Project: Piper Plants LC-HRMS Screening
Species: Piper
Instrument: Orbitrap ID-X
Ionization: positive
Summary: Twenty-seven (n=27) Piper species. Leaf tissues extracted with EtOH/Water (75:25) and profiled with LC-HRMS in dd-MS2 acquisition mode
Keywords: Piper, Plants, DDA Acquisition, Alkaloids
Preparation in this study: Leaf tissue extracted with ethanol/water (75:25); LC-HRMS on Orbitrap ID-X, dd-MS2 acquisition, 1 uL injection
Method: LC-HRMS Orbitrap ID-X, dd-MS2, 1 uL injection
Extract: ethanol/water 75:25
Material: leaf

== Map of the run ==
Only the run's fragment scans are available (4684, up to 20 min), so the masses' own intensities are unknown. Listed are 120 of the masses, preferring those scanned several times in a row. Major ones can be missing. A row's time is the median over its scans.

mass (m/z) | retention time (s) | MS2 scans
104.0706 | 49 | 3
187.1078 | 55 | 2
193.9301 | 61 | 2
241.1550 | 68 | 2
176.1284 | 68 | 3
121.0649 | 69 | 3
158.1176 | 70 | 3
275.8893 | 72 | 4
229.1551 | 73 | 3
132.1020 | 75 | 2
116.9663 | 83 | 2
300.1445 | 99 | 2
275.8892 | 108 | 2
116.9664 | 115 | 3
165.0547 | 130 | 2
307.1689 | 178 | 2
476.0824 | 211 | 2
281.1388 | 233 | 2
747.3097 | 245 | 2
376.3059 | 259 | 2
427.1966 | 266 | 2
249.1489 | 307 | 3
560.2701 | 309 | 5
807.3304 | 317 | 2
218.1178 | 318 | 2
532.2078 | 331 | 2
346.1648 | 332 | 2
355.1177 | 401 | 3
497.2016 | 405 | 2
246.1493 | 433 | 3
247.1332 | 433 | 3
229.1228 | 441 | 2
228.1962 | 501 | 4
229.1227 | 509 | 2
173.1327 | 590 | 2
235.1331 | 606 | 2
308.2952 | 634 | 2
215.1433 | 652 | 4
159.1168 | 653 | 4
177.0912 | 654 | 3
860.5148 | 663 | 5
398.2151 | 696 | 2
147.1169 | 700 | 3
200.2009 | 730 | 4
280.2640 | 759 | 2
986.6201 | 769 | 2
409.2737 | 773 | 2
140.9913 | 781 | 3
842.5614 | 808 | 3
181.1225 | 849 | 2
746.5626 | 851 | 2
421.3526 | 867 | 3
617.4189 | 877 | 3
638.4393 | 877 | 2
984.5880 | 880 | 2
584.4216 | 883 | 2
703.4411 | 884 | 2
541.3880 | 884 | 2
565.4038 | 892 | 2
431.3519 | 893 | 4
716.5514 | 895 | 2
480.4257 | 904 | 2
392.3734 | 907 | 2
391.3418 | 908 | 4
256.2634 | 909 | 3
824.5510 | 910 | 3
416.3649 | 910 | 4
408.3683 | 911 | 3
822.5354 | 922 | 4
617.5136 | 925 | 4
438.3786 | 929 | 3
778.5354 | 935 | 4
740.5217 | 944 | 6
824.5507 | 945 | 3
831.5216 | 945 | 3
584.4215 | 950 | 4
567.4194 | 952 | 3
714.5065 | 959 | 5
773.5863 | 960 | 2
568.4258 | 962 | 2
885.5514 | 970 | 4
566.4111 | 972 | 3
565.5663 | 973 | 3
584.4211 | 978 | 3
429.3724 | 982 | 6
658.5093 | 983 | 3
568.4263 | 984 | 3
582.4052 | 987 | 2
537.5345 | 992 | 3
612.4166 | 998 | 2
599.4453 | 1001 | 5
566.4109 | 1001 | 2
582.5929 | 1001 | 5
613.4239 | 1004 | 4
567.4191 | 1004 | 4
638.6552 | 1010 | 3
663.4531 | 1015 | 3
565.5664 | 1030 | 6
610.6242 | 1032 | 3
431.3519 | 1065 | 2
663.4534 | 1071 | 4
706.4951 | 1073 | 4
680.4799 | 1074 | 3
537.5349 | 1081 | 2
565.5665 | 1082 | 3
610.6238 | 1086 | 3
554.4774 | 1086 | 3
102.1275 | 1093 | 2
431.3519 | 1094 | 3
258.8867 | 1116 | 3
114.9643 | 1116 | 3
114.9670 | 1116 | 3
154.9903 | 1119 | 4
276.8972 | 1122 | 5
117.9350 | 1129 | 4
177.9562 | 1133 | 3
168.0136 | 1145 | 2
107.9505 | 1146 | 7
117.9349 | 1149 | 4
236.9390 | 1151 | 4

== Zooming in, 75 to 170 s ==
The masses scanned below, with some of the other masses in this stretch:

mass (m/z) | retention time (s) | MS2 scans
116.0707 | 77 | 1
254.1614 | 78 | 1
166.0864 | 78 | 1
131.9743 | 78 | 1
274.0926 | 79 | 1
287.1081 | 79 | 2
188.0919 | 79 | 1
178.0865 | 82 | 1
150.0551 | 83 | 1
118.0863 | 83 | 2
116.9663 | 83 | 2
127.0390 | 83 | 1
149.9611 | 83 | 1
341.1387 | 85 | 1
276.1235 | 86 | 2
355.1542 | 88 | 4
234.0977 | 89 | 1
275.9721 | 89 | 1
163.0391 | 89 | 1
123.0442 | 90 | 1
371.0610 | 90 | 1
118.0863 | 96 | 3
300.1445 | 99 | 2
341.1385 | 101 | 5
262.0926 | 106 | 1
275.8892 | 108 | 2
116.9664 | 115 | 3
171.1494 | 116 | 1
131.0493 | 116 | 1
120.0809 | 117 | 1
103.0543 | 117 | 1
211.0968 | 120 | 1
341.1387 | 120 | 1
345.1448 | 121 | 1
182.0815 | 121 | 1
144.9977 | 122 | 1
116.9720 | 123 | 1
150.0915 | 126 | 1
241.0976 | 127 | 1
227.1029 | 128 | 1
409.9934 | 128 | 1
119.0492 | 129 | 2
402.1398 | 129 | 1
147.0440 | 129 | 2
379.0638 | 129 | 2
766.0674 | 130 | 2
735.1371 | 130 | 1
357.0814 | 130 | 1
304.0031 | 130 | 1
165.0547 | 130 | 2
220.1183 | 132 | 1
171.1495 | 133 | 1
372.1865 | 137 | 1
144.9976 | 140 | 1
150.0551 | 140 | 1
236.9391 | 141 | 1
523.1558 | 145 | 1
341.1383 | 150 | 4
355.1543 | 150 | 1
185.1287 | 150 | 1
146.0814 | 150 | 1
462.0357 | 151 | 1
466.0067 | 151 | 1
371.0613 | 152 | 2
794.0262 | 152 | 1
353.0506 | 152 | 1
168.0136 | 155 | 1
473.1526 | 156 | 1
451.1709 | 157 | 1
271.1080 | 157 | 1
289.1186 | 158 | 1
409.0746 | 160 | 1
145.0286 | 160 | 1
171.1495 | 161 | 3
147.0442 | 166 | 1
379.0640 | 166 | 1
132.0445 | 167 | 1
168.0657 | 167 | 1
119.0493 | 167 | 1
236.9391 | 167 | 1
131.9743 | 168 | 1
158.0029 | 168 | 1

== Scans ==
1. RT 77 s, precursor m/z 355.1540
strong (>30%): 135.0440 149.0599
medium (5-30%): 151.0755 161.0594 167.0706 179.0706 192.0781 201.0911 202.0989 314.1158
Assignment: Composition C21H23O5+; not identified further. Estimated probability 1.00.
Peak formulas, by exact mass: 135.0440 C8H7O2+; 149.0599 C9H9O2+; 151.0755 C9H11O2+; 161.0594 C10H9O2+; 167.0706 C9H11O3+; 179.0706 C10H11O3+; 192.0781 C11H12O3+•; 201.0911 C13H13O2+; 202.0989 C13H14O2+•

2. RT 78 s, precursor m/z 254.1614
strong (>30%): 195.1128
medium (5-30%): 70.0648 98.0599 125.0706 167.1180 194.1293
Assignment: Ion C11H20N5O2+, likely [M+H]+ of C11H19N5O2; structure open. Estimated probability 0.96.
Structure candidates for C11H19N5O2 [M+H]+, most likely first: Verpacamide A, NC(N)=NCCCC1NC(=O)C2CCCN2C1=O: 0.51; none of these: 0.49
Peak formulas, by exact mass: 70.0648 C4H8N+; 98.0599 C5H8NO+; 125.0706 C6H9N2O+; 167.1180 C9H15N2O+ (C2H5N3O lost); 194.1293 C10H16N3O+ (CH4N2O lost); 195.1128 C10H15N2O2+ (CH5N3 lost)

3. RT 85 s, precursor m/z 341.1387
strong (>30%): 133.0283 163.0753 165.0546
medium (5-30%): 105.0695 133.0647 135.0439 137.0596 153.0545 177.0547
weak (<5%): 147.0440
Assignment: Composition C20H21O5+; not identified further. Estimated probability 1.00.
Peak formulas, by exact mass: 105.0695 C8H9+; 133.0283 C8H5O2+; 133.0647 C9H9O+; 135.0439 C8H7O2+; 137.0596 C8H9O2+; 147.0440 C9H7O2+; 153.0545 C8H9O3+; 163.0753 C10H11O2+; 165.0546 C9H9O3+; 177.0547 C10H9O3+

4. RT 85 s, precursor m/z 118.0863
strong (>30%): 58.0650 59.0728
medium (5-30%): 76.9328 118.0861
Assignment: Composition C5H12NO2+; not identified further. Estimated probability 1.00. Likely class: Carboxylic acids and derivatives.
Peak formulas, by exact mass: 58.0650 C3H8N+ (C2H4O2 lost); 118.0861 C5H12NO2+ (precursor)

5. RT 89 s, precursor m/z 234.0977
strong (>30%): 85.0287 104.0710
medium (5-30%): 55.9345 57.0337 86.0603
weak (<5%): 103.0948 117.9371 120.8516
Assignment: Composition C9H16NO6+; not identified further. Estimated probability 0.97.
Peak formulas, by exact mass: 57.0337 C3H5O+; 85.0287 C4H5O2+; 86.0603 C4H8NO+; 104.0710 C4H10NO2+

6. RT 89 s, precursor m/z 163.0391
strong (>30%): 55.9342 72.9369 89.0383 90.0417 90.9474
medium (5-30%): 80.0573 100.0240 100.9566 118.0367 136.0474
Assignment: Best ion formula, uncertain: C9H7O3+. Some main peaks are unassigned, so the spectrum may be mixed.

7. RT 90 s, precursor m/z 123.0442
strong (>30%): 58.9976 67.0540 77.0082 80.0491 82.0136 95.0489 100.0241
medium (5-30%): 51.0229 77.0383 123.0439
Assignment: Ion C7H7O2+, likely [M+H]+ of C7H6O2; structure open. Some main peaks are unassigned, so the spectrum may be mixed.

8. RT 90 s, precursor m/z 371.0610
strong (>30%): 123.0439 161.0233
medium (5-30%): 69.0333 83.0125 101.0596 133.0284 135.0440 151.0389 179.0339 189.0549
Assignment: Composition C15H15O11+; not identified further. Estimated probability 0.99.
Peak formulas, by exact mass: 69.0333 C4H5O+; 83.0125 C4H3O2+; 101.0596 C5H9O2+; 123.0439 C7H7O2+; 133.0284 C8H5O2+; 135.0440 C8H7O2+; 151.0389 C8H7O3+; 161.0233 C9H5O3+; 179.0339 C9H7O4+; 189.0549 C11H9O3+

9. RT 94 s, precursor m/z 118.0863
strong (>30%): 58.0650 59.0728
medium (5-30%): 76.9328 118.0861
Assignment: Composition C5H12NO2+; not identified further. Estimated probability 1.00. Likely class: Carboxylic acids and derivatives.
Peak formulas, by exact mass: 58.0650 C3H8N+ (C2H4O2 lost); 118.0861 C5H12NO2+ (precursor)

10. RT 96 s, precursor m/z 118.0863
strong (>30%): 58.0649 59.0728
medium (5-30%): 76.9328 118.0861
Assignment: Composition C5H12NO2+; not identified further. Estimated probability 1.00.
Peak formulas, by exact mass: 58.0649 C3H8N+ (C2H4O2 lost); 118.0861 C5H12NO2+ (precursor)

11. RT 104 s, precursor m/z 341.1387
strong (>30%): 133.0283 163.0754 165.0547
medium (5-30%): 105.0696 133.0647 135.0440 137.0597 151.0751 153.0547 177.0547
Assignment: Composition C20H21O5+; not identified further. Estimated probability 1.00.
Peak formulas, by exact mass: 105.0696 C8H9+; 133.0283 C8H5O2+; 133.0647 C9H9O+; 135.0440 C8H7O2+; 137.0597 C8H9O2+; 151.0751 C9H11O2+; 153.0547 C8H9O3+; 163.0754 C10H11O2+; 165.0547 C9H9O3+; 177.0547 C10H9O3+

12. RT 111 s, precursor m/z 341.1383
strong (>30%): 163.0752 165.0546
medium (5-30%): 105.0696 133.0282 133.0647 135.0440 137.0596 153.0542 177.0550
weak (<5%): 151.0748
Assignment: Composition C20H21O5+; not identified further. Estimated probability 1.00.
Peak formulas, by exact mass: 105.0696 C8H9+; 133.0282 C8H5O2+; 133.0647 C9H9O+; 135.0440 C8H7O2+; 137.0596 C8H9O2+; 151.0748 C9H11O2+; 153.0542 C8H9O3+; 163.0752 C10H11O2+; 165.0546 C9H9O3+; 177.0550 C10H9O3+

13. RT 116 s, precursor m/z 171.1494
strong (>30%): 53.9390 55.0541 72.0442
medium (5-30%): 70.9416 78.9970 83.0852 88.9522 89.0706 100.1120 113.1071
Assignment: Ion C9H19N2O+, likely [M+H]+ of C9H18N2O; structure open. Estimated probability 0.91.
Structure candidates for C9H18N2O [M+H]+, most likely first: 3-Cyclohexyl-1,1-dimethylurea, CN(C)C(=O)NC1CCCCC1: 0.32; none of these: 0.68
Peak formulas, by exact mass: 55.0541 C4H7+; 72.0442 C3H6NO+ (C6H13N lost); 83.0852 C6H11+ (C3H8N2O lost); 89.0706 C3H9N2O+ (C6H10 lost); 100.1120 C6H14N+ (C3H5NO lost); 113.1071 C6H13N2+ (C3H6O lost)

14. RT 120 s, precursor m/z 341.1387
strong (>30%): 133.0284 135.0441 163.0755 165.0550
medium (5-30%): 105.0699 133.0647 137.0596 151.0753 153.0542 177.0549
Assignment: Composition C20H21O5+; not identified further. Estimated probability 1.00.
Peak formulas, by exact mass: 105.0699 C8H9+; 133.0284 C8H5O2+; 133.0647 C9H9O+; 135.0441 C8H7O2+; 137.0596 C8H9O2+; 151.0753 C9H11O2+; 153.0542 C8H9O3+; 163.0755 C10H11O2+; 165.0550 C9H9O3+; 177.0549 C10H9O3+

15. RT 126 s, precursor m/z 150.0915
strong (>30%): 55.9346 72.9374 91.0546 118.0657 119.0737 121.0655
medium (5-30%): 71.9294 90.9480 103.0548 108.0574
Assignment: Best ion formula, uncertain: C9H12NO+. The call may need more than this one scan. Estimated probability 0.79.
Peak formulas, by exact mass: 91.0546 C7H7+ (C2H5NO lost); 103.0548 C8H7+ (CH5NO lost); 108.0574 C7H8O+•; 118.0657 C8H8N+ (CH4O lost); 119.0737 C8H9N+•; 121.0655 C8H9O+ (CH3N lost)

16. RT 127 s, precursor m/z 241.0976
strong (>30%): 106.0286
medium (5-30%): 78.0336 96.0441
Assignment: Ion C14H13N2O2+, likely [M+H]+ of C14H12N2O2; structure open. Estimated probability 0.91.
Structure candidates, most likely first: N-(4-acetylphenyl)pyridine-3-carboxamide, CC(=O)c1ccc(NC(=O)c2cccnc2)cc1 as [M+H]+: 0.06; O=C(NCC(O)c1ccc(O)cc1)c1cccnc1 as [M+H-H2O]+ (in silico): 0.05; none of these: 0.89
Peak formulas, by exact mass: 78.0336 C5H4N+; 96.0441 C5H6NO+; 106.0286 C6H4NO+

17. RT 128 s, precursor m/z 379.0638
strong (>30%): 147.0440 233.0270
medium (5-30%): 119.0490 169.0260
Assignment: Tentatively Coumaroyl + C6H9O8, O=C(C=Cc1ccc(O)cc1)OC(C(=O)O)C(O)C(O)C(O)C(=O)O (C15H16O10, [M+Na]+). Estimated probability 0.67.
Structure candidates for C15H16O10 [M+Na]+, most likely first: Coumaroyl + C6H9O8, O=C(C=Cc1ccc(O)cc1)OC(C(=O)O)C(O)C(O)C(O)C(=O)O: 0.67; none of these: 0.33
Peak formulas, by exact mass: 119.0490 C8H7O+; 147.0440 C9H7O2+; 169.0260 C9H6NaO2+; 233.0270 C6H10NaO8+

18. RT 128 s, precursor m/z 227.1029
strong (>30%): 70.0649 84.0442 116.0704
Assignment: Tentatively PyroGlu-Pro, O=C1CCC(C(=O)N2CCCC2C(=O)O)N1 or a related isomer (C10H14N2O4, [M+H]+). Estimated probability 0.58.
Peak formulas, by exact mass: 70.0649 C4H8N+; 84.0442 C4H6NO+; 116.0704 C5H10NO2+

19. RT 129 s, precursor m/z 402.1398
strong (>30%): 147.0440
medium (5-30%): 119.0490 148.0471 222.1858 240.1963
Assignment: Best ion formula, uncertain: C17H24NO10+. Estimated probability 0.74.
Peak formulas, by exact mass: 119.0490 C8H7O+; 147.0440 C9H7O2+

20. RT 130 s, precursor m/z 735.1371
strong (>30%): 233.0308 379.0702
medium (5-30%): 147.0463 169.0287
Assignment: Elutes with scan 17, and the two masses fit one molecule, C15H16O10, as [M+Na]+ there and [2M+Na]+ here. That would make the ion C30H32NaO20+.

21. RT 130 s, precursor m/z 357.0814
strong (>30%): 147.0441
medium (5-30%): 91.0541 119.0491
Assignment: Elutes with scan 17, and the two masses fit one molecule, C15H16O10, as [M+Na]+ there and [M+H]+ here. That would make the ion C15H17O10+.
Peak formulas, by exact mass: 91.0541 C7H7+; 119.0491 C8H7O+; 147.0441 C9H7O2+

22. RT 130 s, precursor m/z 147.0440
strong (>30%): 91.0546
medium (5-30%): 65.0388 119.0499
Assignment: Composition C9H7O2+; not identified further. Estimated probability 1.00.
Peak formulas, by exact mass: 65.0388 C5H5+ (C4H2O2 lost); 91.0546 C7H7+ (C2O2 lost); 119.0499 C8H7O+ (CO lost)

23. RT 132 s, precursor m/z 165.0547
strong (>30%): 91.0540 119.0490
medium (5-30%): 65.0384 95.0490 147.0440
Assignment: Composition C9H9O3+; not identified further. Estimated probability 1.00. Likely class: Cinnamic acids and derivatives.
Peak formulas, by exact mass: 65.0384 C5H5+; 91.0540 C7H7+ (C2H2O3 lost); 95.0490 C6H7O+ (C3H2O2 lost); 119.0490 C8H7O+ (CH2O2 lost); 147.0440 C9H7O2+ (H2O lost)

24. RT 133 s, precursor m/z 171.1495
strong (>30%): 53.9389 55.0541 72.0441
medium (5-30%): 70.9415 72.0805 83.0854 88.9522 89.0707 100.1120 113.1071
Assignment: Ion C9H19N2O+, likely [M+H]+ of C9H18N2O; structure open. Estimated probability 0.91.
Structure candidates for C9H18N2O [M+H]+, most likely first: 3-Cyclohexyl-1,1-dimethylurea, CN(C)C(=O)NC1CCCCC1: 0.32; none of these: 0.68
Peak formulas, by exact mass: 55.0541 C4H7+; 72.0441 C3H6NO+ (C6H13N lost); 72.0805 C4H10N+ (C5H9NO lost); 83.0854 C6H11+ (C3H8N2O lost); 89.0707 C3H9N2O+ (C6H10 lost); 100.1120 C6H14N+ (C3H5NO lost); 113.1071 C6H13N2+ (C3H6O lost)

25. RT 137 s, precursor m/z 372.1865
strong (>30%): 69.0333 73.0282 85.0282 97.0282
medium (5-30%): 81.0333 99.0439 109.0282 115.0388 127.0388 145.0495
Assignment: Ion C14H30NO10+, likely [M+NH4]+ of C14H26O10; structure open. Estimated probability 0.95.
Structure candidates for C14H26O10 [M+NH4]+, most likely first: CCCOC1OC(COC2OCC(O)C(O)C2O)C(O)C(O)C1O: 0.24; CC(C)OC1OC(COC2OCC(O)C(O)C2O)C(O)C(O)C1O: 0.04; none of these: 0.72
Peak formulas, by exact mass: 69.0333 C4H5O+; 73.0282 C3H5O2+; 81.0333 C5H5O+; 85.0282 C4H5O2+; 97.0282 C5H5O2+; 99.0439 C5H7O2+; 109.0282 C6H5O2+; 115.0388 C5H7O3+; 127.0388 C6H7O3+; 145.0495 C6H9O4+

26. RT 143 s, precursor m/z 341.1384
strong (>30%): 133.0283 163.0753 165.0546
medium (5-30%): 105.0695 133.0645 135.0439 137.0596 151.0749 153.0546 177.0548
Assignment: Composition C20H21O5+; not identified further. Estimated probability 1.00.
Peak formulas, by exact mass: 105.0695 C8H9+; 133.0283 C8H5O2+; 133.0645 C9H9O+; 135.0439 C8H7O2+; 137.0596 C8H9O2+; 151.0749 C9H11O2+; 153.0546 C8H9O3+; 163.0753 C10H11O2+; 165.0546 C9H9O3+; 177.0548 C10H9O3+

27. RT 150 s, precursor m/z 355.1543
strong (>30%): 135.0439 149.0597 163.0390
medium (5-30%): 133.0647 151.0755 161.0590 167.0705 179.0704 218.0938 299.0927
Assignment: Composition C21H23O5+; not identified further. Estimated probability 1.00.
Peak formulas, by exact mass: 133.0647 C9H9O+; 135.0439 C8H7O2+; 149.0597 C9H9O2+; 151.0755 C9H11O2+; 161.0590 C10H9O2+; 163.0390 C9H7O3+; 167.0705 C9H11O3+; 179.0704 C10H11O3+; 218.0938 C13H14O3+•

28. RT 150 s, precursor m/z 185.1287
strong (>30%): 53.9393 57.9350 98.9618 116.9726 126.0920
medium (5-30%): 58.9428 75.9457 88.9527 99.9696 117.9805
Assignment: Best ion formula, uncertain: C9H17N2O2+. The call may need more than this one scan. Some main peaks are unassigned, so the spectrum may be mixed.

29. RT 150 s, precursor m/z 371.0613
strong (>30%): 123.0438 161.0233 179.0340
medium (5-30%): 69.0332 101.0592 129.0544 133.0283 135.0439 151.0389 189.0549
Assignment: Composition C15H15O11+; not identified further. Estimated probability 0.99.
Peak formulas, by exact mass: 69.0332 C4H5O+; 101.0592 C5H9O2+; 123.0438 C7H7O2+; 129.0544 C6H9O3+; 133.0283 C8H5O2+; 135.0439 C8H7O2+; 151.0389 C8H7O3+; 161.0233 C9H5O3+; 179.0340 C9H7O4+; 189.0549 C11H9O3+

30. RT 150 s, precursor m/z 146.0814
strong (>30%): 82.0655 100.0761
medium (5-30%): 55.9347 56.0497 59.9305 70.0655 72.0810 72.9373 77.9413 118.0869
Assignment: Ion C6H12NO3+, likely [M+H]+ of C6H11NO3; structure open. Estimated probability 0.96.
Structure candidates for C6H11NO3 [M+H]+, most likely first: CN1CC(O)CC1C(=O)O: 0.36; O=C(O)C1CCC(O)CN1: 0.07; (4-hydroxy-1-methylpyrrolidin-2-yl) formate, CN1CC(O)CC1OC=O: 0.04; none of these: 0.53
Peak formulas, by exact mass: 56.0497 C3H6N+ (C3H6O3 lost); 70.0655 C4H8N+ (C2H4O3 lost); 72.0810 C4H10N+ (C2H2O3 lost); 82.0655 C5H8N+ (CH2O2 + H2O lost); 100.0761 C5H10NO+ (CH2O2 lost); 118.0869 C5H12NO2+ (CO lost)

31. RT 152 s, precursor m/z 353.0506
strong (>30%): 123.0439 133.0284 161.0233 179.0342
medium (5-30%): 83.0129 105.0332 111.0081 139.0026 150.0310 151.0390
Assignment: Ion C15H13O10+, likely [M+H]+ of C15H12O10; structure open. Estimated probability 0.85. Likely class: Coumarins and derivatives.
Peak formulas, by exact mass: 83.0129 C4H3O2+; 105.0332 C7H5O+; 111.0081 C5H3O3+; 123.0439 C7H7O2+; 133.0284 C8H5O2+; 151.0390 C8H7O3+; 161.0233 C9H5O3+; 179.0342 C9H7O4+

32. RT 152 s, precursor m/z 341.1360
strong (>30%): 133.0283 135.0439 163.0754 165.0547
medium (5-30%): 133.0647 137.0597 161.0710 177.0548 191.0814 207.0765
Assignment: Neutral losses: C6H12O6 to 161.0710. Low-mass fragments fit 137.0597 C8H9O2+.

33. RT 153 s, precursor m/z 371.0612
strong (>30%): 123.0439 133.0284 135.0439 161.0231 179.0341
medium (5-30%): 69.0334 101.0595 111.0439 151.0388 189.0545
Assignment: Composition C15H15O11+; not identified further. Estimated probability 0.99.
Peak formulas, by exact mass: 69.0334 C4H5O+; 101.0595 C5H9O2+; 111.0439 C6H7O2+; 123.0439 C7H7O2+; 133.0284 C8H5O2+; 135.0439 C8H7O2+; 151.0388 C8H7O3+; 161.0231 C9H5O3+; 179.0341 C9H7O4+; 189.0545 C11H9O3+

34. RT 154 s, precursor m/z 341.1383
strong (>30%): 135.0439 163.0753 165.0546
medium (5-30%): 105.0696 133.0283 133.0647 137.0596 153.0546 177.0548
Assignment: Composition C20H21O5+; not identified further. Estimated probability 1.00.
Peak formulas, by exact mass: 105.0696 C8H9+; 133.0283 C8H5O2+; 133.0647 C9H9O+; 135.0439 C8H7O2+; 137.0596 C8H9O2+; 153.0546 C8H9O3+; 163.0753 C10H11O2+; 165.0546 C9H9O3+; 177.0548 C10H9O3+

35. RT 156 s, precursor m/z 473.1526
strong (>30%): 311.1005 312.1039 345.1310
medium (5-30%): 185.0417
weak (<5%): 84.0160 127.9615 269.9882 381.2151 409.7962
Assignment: Candidate ion formulas, none certain: C21H26N2NaO9+ 0.25.

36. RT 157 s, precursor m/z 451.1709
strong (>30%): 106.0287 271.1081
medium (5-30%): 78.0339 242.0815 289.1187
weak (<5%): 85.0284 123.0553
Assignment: Neutral losses: C6H12O6 to 271.1081. Candidate ion formulas, none certain: C21H27N2O9+ 0.75. Top candidate: [M+H]+ of C21H26N2O9. If C21H27N2O9+: fragment formulas: 289.1187 C15H17N2O4+, 271.1081 C15H15N2O3+, 242.0815 C14H12NO3+, 123.0553 C6H7N2O+, 106.0287 C6H4NO+, 85.0284 C4H5O2+, 78.0339 C5H4N+.

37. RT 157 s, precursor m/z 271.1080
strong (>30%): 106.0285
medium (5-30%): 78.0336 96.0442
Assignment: Ion C15H15N2O3+, likely [M+H]+ of C15H14N2O3; structure open. Estimated probability 0.92.
Structure candidates for C15H14N2O3 [M+H]+, most likely first: N-[2-(4-methoxyphenyl)-2-oxoethyl]pyridine-3-carboxamide, COc1ccc(C(=O)CNC(=O)c2cccnc2)cc1: 0.26; ethyl 4-(pyridine-3-carbonylamino)benzoate, CCOC(=O)c1ccc(NC(=O)c2cccnc2)cc1: 0.10; O=C(Nc1ccc2c(c1)OCCCO2)c1cccnc1: 0.04; none of these: 0.60
Peak formulas, by exact mass: 78.0336 C5H4N+; 96.0442 C5H6NO+; 106.0285 C6H4NO+

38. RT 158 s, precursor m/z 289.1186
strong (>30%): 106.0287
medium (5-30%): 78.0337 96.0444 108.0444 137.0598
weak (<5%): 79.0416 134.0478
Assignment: Composition C15H17N2O4+; not identified further. Estimated probability 0.99.
Peak formulas, by exact mass: 78.0337 C5H4N+; 96.0444 C5H6NO+; 106.0287 C6H4NO+; 108.0444 C6H6NO+; 137.0598 C8H9O2+

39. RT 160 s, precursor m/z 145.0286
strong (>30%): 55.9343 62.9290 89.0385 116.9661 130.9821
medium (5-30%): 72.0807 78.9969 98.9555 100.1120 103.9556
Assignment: Best ion formula, uncertain: C9H5O2+. Possibly formed in the source. Some main peaks are unassigned, so the spectrum may be mixed.

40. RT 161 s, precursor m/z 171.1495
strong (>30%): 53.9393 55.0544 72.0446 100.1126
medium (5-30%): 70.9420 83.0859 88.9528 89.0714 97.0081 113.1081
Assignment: Ion C9H19N2O+, likely [M+H]+ of C9H18N2O; structure open. Estimated probability 0.97.
Structure candidates for C9H18N2O [M+H]+, most likely first: 3-Cyclohexyl-1,1-dimethylurea, CN(C)C(=O)NC1CCCCC1: 0.36; none of these: 0.64
Peak formulas, by exact mass: 55.0544 C4H7+; 72.0446 C3H6NO+ (C6H13N lost); 83.0859 C6H11+ (C3H8N2O lost); 89.0714 C3H9N2O+ (C6H10 lost); 100.1126 C6H14N+ (C3H5NO lost); 113.1081 C6H13N2+ (C3H6O lost)

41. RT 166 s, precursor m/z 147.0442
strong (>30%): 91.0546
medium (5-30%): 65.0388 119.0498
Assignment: Composition C9H7O2+; not identified further. Estimated probability 1.00.
Peak formulas, by exact mass: 65.0388 C5H5+ (C4H2O2 lost); 91.0546 C7H7+ (C2O2 lost); 119.0498 C8H7O+ (CO lost)

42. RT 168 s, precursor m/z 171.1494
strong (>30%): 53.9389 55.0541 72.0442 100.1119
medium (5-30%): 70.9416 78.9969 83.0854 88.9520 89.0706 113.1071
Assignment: Ion C9H19N2O+, likely [M+H]+ of C9H18N2O; structure open. Estimated probability 0.97.
Structure candidates for C9H18N2O [M+H]+, most likely first: 3-Cyclohexyl-1,1-dimethylurea, CN(C)C(=O)NC1CCCCC1: 0.36; none of these: 0.64
Peak formulas, by exact mass: 55.0541 C4H7+; 72.0442 C3H6NO+ (C6H13N lost); 83.0854 C6H11+ (C3H8N2O lost); 89.0706 C3H9N2O+ (C6H10 lost); 100.1119 C6H14N+ (C3H5NO lost); 113.1071 C6H13N2+ (C3H6O lost)

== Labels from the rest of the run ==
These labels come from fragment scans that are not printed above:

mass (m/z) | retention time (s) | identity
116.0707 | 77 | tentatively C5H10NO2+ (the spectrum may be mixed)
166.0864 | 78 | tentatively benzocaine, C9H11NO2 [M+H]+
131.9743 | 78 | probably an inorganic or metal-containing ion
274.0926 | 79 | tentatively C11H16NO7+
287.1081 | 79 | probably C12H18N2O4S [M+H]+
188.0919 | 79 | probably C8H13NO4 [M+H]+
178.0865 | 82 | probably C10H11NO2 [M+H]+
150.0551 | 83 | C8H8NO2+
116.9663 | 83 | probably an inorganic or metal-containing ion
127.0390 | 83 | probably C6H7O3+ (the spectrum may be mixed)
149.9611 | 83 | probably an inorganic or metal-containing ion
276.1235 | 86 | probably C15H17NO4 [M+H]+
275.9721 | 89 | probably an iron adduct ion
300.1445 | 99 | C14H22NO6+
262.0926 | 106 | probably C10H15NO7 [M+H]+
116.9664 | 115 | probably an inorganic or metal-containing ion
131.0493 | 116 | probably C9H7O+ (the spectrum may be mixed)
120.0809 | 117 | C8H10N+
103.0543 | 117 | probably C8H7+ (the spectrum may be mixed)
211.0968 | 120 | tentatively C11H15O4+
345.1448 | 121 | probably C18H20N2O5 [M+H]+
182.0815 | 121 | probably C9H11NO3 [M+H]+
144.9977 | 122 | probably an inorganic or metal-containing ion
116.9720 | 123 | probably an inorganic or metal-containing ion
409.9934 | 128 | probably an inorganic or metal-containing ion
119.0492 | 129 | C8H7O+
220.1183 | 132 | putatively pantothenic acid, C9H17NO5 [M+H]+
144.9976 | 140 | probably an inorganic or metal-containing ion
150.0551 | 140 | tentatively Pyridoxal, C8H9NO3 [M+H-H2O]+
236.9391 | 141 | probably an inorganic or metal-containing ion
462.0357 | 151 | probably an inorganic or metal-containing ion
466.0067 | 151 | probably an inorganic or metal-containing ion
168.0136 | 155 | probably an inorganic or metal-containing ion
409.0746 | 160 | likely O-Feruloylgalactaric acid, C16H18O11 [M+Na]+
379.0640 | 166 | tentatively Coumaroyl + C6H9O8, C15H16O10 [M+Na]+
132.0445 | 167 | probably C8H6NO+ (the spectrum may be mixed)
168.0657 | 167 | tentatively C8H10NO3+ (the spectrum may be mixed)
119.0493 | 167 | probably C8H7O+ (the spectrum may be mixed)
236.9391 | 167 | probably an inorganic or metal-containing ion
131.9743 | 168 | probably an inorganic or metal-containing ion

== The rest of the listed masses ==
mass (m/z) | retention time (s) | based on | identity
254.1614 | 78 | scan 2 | probably C11H19N5O2 [M+H]+
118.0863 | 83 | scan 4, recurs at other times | C5H12NO2+ (perhaps background, or a peak's tail)
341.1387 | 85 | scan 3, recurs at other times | C20H21O5+ (perhaps background, or a peak's tail)
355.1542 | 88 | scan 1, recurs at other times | C21H23O5+ (perhaps background, or a peak's tail)
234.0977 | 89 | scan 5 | C9H16NO6+
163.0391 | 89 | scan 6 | tentatively C9H7O3+ (the spectrum may be mixed)
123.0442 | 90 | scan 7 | probably C7H6O2 [M+H]+ (the spectrum may be mixed)
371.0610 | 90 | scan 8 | C15H15O11+
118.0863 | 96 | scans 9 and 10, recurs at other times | C5H12NO2+ (perhaps background, or a peak's tail)
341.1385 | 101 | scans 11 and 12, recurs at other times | C20H21O5+ (perhaps background, or a peak's tail)
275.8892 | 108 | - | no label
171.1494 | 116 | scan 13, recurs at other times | probably C9H18N2O [M+H]+ (perhaps background, or a peak's tail)
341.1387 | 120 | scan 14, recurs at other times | C20H21O5+ (perhaps background, or a peak's tail)
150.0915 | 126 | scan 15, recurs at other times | tentatively C9H12NO+ (perhaps background, or a peak's tail)
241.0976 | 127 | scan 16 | probably C14H12N2O2 [M+H]+
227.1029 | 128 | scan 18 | tentatively PyroGlu-Pro or an isomer, C10H14N2O4 [M+H]+
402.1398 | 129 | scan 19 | tentatively C17H24NO10+
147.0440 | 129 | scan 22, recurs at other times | C9H7O2+ (perhaps background, or a peak's tail)
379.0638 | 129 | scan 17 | tentatively Coumaroyl + C6H9O8, C15H16O10 [M+Na]+
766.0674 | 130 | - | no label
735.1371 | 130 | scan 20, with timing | probably [2M+Na]+ of the molecule that gives 379.0638 (tentatively Coumaroyl + C6H9O8)
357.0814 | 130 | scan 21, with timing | probably [M+H]+ of the molecule that gives 379.0638 (tentatively Coumaroyl + C6H9O8)
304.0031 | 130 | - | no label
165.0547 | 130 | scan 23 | C9H9O3+
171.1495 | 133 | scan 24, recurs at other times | probably C9H18N2O [M+H]+ (perhaps background, or a peak's tail)
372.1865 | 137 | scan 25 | probably C14H26O10 [M+NH4]+
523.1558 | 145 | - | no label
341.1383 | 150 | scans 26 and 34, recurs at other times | C20H21O5+ (perhaps background, or a peak's tail)
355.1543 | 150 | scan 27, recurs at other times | C21H23O5+ (perhaps background, or a peak's tail)
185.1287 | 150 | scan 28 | tentatively C9H17N2O2+ (the spectrum may be mixed)
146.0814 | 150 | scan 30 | probably C6H11NO3 [M+H]+
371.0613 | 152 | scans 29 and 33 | C15H15O11+
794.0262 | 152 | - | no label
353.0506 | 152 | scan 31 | probably C15H12O10 [M+H]+
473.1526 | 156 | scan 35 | no label
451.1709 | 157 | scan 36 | no label
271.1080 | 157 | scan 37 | probably C15H14N2O3 [M+H]+
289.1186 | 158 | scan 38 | C15H17N2O4+
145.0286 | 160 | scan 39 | tentatively C9H5O2+ (the spectrum may be mixed)
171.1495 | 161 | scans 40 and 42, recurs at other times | probably C9H18N2O [M+H]+ (perhaps background, or a peak's tail)
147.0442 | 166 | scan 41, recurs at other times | C9H7O2+ (perhaps background, or a peak's tail)
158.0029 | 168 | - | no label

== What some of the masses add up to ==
- At 129 s, 3 masses probably come from one molecule, tentatively Coumaroyl + C6H9O8 (C15H16O10): 379.0638 [M+Na]+, 357.0814 [M+H]+ and 735.1371 [2M+Na]+.